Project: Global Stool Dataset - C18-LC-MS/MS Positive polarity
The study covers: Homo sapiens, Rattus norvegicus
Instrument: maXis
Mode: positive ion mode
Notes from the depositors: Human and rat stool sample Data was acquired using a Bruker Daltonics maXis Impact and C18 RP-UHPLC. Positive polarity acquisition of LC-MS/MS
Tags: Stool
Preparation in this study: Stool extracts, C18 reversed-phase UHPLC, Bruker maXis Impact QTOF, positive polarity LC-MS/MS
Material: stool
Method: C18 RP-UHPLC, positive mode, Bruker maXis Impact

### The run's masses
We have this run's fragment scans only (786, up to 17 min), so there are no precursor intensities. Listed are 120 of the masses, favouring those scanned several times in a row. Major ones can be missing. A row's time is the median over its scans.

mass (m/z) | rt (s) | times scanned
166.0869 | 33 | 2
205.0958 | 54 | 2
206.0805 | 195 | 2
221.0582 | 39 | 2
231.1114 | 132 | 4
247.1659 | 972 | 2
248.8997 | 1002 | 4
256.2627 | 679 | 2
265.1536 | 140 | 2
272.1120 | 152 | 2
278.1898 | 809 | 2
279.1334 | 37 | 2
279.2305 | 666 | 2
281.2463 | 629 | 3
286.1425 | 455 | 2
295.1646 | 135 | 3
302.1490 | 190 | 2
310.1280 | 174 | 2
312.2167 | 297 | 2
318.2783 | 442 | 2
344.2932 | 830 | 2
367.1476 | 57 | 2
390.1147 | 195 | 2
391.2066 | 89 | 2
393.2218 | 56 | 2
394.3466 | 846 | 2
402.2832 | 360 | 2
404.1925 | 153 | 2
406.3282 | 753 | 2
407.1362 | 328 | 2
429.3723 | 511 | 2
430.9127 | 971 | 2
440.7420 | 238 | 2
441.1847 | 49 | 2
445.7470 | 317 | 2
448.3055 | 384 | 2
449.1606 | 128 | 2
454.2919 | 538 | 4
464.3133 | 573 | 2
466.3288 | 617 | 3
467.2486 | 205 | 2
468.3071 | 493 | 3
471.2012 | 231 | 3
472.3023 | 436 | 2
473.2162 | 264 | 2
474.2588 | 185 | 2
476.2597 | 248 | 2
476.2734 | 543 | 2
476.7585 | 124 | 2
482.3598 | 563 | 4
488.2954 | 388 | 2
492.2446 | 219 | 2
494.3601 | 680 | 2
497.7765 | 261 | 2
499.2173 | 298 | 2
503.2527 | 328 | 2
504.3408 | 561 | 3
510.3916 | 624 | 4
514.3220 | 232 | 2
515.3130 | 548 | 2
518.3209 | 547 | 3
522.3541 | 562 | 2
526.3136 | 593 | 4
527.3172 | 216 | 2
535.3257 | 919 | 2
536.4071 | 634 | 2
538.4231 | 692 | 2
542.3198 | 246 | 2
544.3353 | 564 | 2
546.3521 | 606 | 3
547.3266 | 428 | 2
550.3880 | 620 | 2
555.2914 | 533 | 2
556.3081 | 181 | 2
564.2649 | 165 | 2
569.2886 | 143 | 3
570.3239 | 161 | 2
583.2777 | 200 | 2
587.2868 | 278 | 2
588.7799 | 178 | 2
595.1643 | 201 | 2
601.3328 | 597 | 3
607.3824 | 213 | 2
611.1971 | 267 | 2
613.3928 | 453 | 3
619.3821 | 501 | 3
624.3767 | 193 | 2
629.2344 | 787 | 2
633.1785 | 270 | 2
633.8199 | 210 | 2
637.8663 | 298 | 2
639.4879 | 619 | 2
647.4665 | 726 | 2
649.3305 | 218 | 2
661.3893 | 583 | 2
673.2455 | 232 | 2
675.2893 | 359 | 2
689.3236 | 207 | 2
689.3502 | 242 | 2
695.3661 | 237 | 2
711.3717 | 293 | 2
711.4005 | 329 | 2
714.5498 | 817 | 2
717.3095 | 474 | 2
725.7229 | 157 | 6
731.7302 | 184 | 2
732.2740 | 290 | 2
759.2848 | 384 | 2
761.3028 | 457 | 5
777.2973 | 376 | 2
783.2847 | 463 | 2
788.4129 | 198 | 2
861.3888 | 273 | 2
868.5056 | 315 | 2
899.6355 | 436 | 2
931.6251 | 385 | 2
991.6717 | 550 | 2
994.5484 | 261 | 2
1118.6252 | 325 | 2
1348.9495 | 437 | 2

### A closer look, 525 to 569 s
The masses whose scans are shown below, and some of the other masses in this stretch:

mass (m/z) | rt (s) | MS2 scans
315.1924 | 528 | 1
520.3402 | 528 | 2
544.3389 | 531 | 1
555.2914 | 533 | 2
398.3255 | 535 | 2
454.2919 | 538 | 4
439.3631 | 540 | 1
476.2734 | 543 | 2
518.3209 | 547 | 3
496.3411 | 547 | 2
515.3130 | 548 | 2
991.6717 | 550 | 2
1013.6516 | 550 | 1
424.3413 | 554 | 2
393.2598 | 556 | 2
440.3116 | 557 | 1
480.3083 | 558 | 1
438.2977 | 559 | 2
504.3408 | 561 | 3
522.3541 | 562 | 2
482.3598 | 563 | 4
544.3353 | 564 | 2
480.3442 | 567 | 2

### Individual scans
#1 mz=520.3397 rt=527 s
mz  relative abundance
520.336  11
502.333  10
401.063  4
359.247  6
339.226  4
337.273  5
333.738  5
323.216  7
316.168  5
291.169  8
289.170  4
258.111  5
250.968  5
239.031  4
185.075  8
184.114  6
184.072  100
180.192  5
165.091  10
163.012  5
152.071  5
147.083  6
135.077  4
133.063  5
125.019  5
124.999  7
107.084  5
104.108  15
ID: LPC 18:2, C26H50NO7P, [M+H]+; lysophosphatidylcholine by its class-specific fragments. Double-bond position and branching are not determined.
Assigned peaks: 520.336 = precursor; 337.273 = C21H37O3+; 316.168 = C15H27NO4P+; 258.111 = C15H16NO3+; 239.031 = C7H12O7P+; 184.072 = C5H15NO4P+; 165.091 = C10H13O2+; 152.071 = C8H10NO2+; 133.063 = C9H9O+; 124.999 = C2H6O4P+; 104.108 = C5H14NO+

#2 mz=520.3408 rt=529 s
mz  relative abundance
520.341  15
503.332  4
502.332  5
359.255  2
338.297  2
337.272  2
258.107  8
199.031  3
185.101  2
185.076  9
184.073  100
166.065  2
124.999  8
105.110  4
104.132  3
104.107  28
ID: Fragments are those of a lysophosphatidylcholine. Mass fits LPC 18:2, C26H50NO7P, as [M+H]+.
Assigned peaks: 520.341 = precursor; 184.073 = C5H15NO4P+; 124.999 = C2H6O4P+; 104.107 = C5H14NO+

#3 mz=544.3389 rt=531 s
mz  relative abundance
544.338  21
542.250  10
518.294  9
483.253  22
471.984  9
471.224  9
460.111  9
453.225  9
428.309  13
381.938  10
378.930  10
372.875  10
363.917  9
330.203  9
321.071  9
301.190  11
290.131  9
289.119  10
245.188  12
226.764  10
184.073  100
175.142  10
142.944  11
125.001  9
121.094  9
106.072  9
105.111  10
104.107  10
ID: Lipid: LPC 20:4 (C28H50NO7P, [M+H]+).
Assigned peaks: 544.338 = precursor; 428.309 = C20H47NO6P+; 330.203 = C13H33NO6P+; 301.190 = C16H30O3P+; 289.119 = C13H22O5P+; 245.188 = C17H25O+; 184.073 = C5H15NO4P+; 104.107 = C5H14NO+

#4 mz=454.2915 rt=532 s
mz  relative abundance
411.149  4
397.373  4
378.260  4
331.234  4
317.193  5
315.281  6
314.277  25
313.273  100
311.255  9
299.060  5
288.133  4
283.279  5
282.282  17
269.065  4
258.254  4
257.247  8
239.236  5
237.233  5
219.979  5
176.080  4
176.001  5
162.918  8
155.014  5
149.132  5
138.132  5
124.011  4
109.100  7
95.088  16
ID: Lipid: LPE 16:0 (C21H44NO7P, [M+H]+).
Assigned peaks: 313.273 = C19H37O3+; 311.255 = C19H35O3+; 257.247 = C16H33O2+; 239.236 = C16H31O+; 149.132 = C11H17+; 109.100 = C8H13+

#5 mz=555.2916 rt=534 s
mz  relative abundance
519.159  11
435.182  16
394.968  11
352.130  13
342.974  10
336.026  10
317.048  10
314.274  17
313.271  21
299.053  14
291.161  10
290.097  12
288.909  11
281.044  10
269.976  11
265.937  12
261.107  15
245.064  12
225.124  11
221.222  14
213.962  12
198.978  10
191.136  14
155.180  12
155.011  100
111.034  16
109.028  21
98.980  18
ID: Tentative composition C25H48O11P+. A better scan would help confirm this.

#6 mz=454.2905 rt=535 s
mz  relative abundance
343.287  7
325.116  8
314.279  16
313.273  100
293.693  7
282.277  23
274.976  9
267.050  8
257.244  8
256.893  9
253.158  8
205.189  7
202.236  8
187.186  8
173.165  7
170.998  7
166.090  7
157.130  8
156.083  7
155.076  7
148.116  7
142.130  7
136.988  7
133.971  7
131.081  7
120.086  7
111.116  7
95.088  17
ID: Lipid: LPE 16:0 (C21H44NO7P, [M+H]+).
Assigned peaks: 313.273 = C19H37O3+; 282.277 = C18H36NO+; 111.116 = C8H15+

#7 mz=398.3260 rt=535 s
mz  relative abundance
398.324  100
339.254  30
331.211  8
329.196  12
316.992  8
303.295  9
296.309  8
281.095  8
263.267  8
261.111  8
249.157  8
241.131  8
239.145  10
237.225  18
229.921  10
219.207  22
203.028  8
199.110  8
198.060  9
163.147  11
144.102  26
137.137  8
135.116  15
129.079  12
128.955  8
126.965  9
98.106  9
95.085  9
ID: Tentative composition C23H44NO4+.

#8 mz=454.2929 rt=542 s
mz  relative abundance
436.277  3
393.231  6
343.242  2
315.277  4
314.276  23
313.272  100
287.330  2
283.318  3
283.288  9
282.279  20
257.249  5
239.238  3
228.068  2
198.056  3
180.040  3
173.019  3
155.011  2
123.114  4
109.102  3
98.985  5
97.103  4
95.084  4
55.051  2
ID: Fragments are those of a lysophosphatidylethanolamine. Mass fits LPE 16:0, C21H44NO7P, as [M+H]+. The spectrum gives chain length, not branching or attachment site.
Assigned peaks: 313.272 = C19H37O3+; 282.279 = C18H36NO+; 98.985 = H4O4P+

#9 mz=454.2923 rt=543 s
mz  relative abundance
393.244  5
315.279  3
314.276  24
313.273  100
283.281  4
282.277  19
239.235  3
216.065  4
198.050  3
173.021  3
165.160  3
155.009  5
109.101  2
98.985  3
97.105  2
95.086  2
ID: lysophosphatidylethanolamine; LPE 16:0; C21H44NO7P; [M+H]+.
Assigned peaks: 313.273 = C19H37O3+; 282.277 = C18H36NO+; 155.009 = C3H8O5P+

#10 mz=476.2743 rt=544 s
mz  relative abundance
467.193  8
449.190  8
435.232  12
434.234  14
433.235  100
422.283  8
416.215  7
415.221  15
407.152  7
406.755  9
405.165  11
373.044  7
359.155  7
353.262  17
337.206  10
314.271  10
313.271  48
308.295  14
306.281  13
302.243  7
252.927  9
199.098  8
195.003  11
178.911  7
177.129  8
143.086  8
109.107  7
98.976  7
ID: Tentative composition C21H44NNaO7P+. A better scan would help confirm this.

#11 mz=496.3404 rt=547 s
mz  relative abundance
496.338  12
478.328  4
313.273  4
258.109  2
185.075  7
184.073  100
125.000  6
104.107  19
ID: LPC 16:0, C24H50NO7P, [M+H]+; lysophosphatidylcholine by its class-specific fragments.
Assigned peaks: 496.338 = precursor; 313.273 = C19H37O3+; 184.073 = C5H15NO4P+; 125.000 = C2H6O4P+; 104.107 = C5H14NO+

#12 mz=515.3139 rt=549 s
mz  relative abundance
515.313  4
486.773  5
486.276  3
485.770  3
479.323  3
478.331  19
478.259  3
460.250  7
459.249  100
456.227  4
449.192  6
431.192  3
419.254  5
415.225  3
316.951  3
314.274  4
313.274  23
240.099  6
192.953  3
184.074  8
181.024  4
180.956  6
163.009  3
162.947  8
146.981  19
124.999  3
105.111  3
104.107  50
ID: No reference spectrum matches. No confident formula. Neutral losses: C4H8 to 459.249. By mass alone: 104.107 C5H14NO+.

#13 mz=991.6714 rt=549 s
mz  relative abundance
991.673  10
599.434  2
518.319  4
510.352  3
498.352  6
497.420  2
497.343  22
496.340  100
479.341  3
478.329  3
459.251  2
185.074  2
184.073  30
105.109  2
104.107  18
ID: Appears at about the same time as scan 11, and the two masses fit one molecule, C24H50NO7P, as [M+H]+ there and [2M+H]+ here. The ion is then C48H101N2O14P2+.
Assigned peaks: 991.673 = precursor; 498.352 = C24H53NO7P+; 184.073 = C5H15NO4P+; 104.107 = C5H14NO+

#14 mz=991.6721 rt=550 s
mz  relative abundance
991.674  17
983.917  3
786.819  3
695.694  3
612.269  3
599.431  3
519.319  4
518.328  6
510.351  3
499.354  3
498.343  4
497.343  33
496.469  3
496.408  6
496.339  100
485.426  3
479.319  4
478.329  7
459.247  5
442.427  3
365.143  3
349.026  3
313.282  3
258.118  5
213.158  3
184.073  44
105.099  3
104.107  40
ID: Comes out with scan 11, and the two masses fit one molecule, C24H50NO7P, as [M+H]+ there and [2M+H]+ here. The ion is then C48H101N2O14P2+.
Assigned peaks: 991.674 = precursor; 258.118 = C8H20NO8+; 184.073 = C5H15NO4P+; 104.107 = C5H14NO+

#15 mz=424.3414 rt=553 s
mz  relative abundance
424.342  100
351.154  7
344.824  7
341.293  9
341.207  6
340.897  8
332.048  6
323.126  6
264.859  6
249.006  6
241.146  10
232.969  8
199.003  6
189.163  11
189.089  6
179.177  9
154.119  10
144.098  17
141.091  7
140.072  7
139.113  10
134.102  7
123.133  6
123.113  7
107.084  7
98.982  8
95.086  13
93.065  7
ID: Tentative composition C25H46NO4+. A better scan would help confirm this.

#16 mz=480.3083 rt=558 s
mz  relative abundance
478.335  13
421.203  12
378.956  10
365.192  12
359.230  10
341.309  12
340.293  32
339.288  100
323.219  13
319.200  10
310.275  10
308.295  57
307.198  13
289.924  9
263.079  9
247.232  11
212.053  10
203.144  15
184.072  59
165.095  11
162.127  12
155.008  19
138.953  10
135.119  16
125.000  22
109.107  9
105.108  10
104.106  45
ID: The ion is C23H47NO7P+. Likely class: Glycerophospholipids.
Assigned peaks: 339.288 = C21H39O3+; 310.275 = C19H36NO2+; 308.295 = C20H38NO+; 203.144 = C14H19O+; 184.072 = C5H15NO4P+; 162.127 = C11H16N+; 125.000 = C2H6O4P+; 104.106 = C5H14NO+

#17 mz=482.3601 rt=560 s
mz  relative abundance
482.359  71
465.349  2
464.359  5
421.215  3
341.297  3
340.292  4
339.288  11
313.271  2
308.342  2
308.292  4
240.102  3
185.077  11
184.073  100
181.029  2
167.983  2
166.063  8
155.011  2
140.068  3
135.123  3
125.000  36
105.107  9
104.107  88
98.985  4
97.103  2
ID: Probably LPC O-16:0, C24H52NO6P, as [M+H]+.
Assigned peaks: 482.359 = precursor; 339.288 = C21H39O3+; 184.073 = C5H15NO4P+; 166.063 = C5H13NO3P+; 125.000 = C2H6O4P+; 104.107 = C5H14NO+; 98.985 = H4O4P+

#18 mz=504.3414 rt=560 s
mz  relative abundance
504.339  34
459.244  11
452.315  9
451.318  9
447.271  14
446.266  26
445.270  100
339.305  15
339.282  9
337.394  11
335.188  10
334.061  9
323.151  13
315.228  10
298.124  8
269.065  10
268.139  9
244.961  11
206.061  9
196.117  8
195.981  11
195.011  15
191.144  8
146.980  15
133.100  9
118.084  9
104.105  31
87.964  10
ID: Elutes with scan 17, and together they fit one molecule, C24H52NO6P, as [M+H]+ there and [M+Na]+ here. A weak lead: LPC O-16:0, C24H52NO6P, [M+Na]+.
Assigned peaks: 504.339 = precursor; 451.318 = C23H48O6P+ loss of CH4NNa; 445.270 = C21H43NaO6P+ loss of C3H9N; 146.980 = C2H5NaO4P+; 133.100 = C10H13+

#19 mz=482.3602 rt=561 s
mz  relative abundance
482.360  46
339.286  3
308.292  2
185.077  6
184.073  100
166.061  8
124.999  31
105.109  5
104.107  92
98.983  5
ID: Probably LPC O-16:0, C24H52NO6P, as [M+H]+.
Assigned peaks: 482.360 = precursor; 184.073 = C5H15NO4P+; 166.061 = C5H13NO3P+; 124.999 = C2H6O4P+; 104.107 = C5H14NO+; 98.983 = H4O4P+

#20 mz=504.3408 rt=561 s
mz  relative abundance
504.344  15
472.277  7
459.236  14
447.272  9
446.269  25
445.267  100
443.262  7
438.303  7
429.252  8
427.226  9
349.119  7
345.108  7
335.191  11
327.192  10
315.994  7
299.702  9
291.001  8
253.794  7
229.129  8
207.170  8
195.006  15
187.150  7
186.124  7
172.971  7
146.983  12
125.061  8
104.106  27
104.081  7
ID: Elutes with scan 17, and the two masses fit one molecule, C24H52NO6P, as [M+H]+ there and [M+Na]+ here. A weak lead: LPC O-16:0, C24H52NO6P, [M+Na]+.
Assigned peaks: 504.344 = precursor; 445.267 = C21H43NaO6P+ loss of C3H9N; 327.192 = C14H32O6P+; 146.983 = C4H4O4P+; 104.106 = C5H14NO+

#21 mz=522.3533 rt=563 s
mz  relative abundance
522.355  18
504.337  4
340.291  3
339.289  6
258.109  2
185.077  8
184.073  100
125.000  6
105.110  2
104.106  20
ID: Level 3: LPC 18:1 | C26H52NO7P | [M+H]+.
Assigned peaks: 522.355 = precursor; 339.289 = C21H39O3+; 184.073 = C5H15NO4P+; 125.000 = C2H6O4P+; 104.106 = C5H14NO+

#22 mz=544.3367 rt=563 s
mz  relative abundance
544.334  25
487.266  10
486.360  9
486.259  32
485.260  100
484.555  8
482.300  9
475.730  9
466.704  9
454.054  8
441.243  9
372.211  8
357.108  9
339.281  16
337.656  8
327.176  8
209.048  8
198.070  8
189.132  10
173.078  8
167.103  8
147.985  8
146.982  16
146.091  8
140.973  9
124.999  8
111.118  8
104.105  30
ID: Comes out with scan 21, and together they fit one molecule, C26H52NO7P, as [M+H]+ there and [M+Na]+ here. So this ion is probably C26H52NNaO7P+.
Assigned peaks: 544.334 = precursor; 486.259 = C22H42NNaO7P+ loss of C4H10; 485.260 = C23H43NaO7P+ loss of C3H9N; 173.078 = C6H14NaO4+; 167.103 = C8H16NaO2+

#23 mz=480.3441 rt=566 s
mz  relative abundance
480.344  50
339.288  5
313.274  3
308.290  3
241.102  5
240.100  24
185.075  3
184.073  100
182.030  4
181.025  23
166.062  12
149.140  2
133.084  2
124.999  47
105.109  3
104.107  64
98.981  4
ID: Likely formula C24H50NO6P ([M+H]+, ion C24H51NO6P+). Likely class: Glycerophospholipids.
Assigned peaks: 480.344 = precursor; 339.288 = C21H39O3+; 184.073 = C5H15NO4P+; 181.025 = C5H10O5P+; 166.062 = C5H13NO3P+; 124.999 = C2H6O4P+; 104.107 = C5H14NO+

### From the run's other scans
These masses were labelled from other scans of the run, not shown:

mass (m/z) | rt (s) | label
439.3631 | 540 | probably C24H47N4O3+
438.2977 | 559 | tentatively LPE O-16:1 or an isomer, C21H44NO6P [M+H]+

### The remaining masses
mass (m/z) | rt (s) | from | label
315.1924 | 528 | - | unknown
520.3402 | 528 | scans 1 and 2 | LPC 18:2, C26H50NO7P [M+H]+
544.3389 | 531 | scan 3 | LPC 20:4, C28H50NO7P [M+H]+
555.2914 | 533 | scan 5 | tentatively C25H48O11P+
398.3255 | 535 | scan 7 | tentatively C23H44NO4+
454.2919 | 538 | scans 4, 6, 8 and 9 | LPE 16:0, C21H44NO7P [M+H]+
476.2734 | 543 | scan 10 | tentatively C21H44NNaO7P+
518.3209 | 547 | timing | probably [M+Na]+ of the molecule that gives 496.3411 (LPC 16:0)
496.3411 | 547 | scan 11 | LPC 16:0, C24H50NO7P [M+H]+
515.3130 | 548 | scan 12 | unknown
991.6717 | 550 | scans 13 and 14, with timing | probably [2M+H]+ of the molecule that gives 496.3411 (LPC 16:0)
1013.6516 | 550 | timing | probably [2M+Na]+ of the molecule that gives 496.3411 (LPC 16:0)
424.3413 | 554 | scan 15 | tentatively C25H46NO4+
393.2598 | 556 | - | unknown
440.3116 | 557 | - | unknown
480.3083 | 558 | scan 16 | C23H47NO7P+
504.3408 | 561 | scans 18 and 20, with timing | probably [M+Na]+ of the molecule that gives 482.3598 (likely LPC O-16:0)
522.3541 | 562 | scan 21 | LPC 18:1, C26H52NO7P [M+H]+
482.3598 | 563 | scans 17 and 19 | likely LPC O-16:0, C24H52NO6P [M+H]+
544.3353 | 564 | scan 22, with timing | probably [M+Na]+ of the molecule that gives 522.3541 (LPC 18:1)
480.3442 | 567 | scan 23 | probably C24H50NO6P [M+H]+

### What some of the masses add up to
- At 547 s, 4 masses probably come from one molecule, LPC 16:0 (C24H50NO7P): 496.3411 [M+H]+, 518.3209 [M+Na]+, 991.6717 [2M+H]+ and 1013.6516 [2M+Na]+.
- At 562 s, 2 masses probably come from one molecule, LPC 18:1 (C26H52NO7P): 522.3541 [M+H]+ and 544.3353 [M+Na]+.
- At 563 s, 2 masses probably come from one molecule, likely LPC O-16:0 (C24H52NO6P): 482.3598 [M+H]+ and 504.3408 [M+Na]+.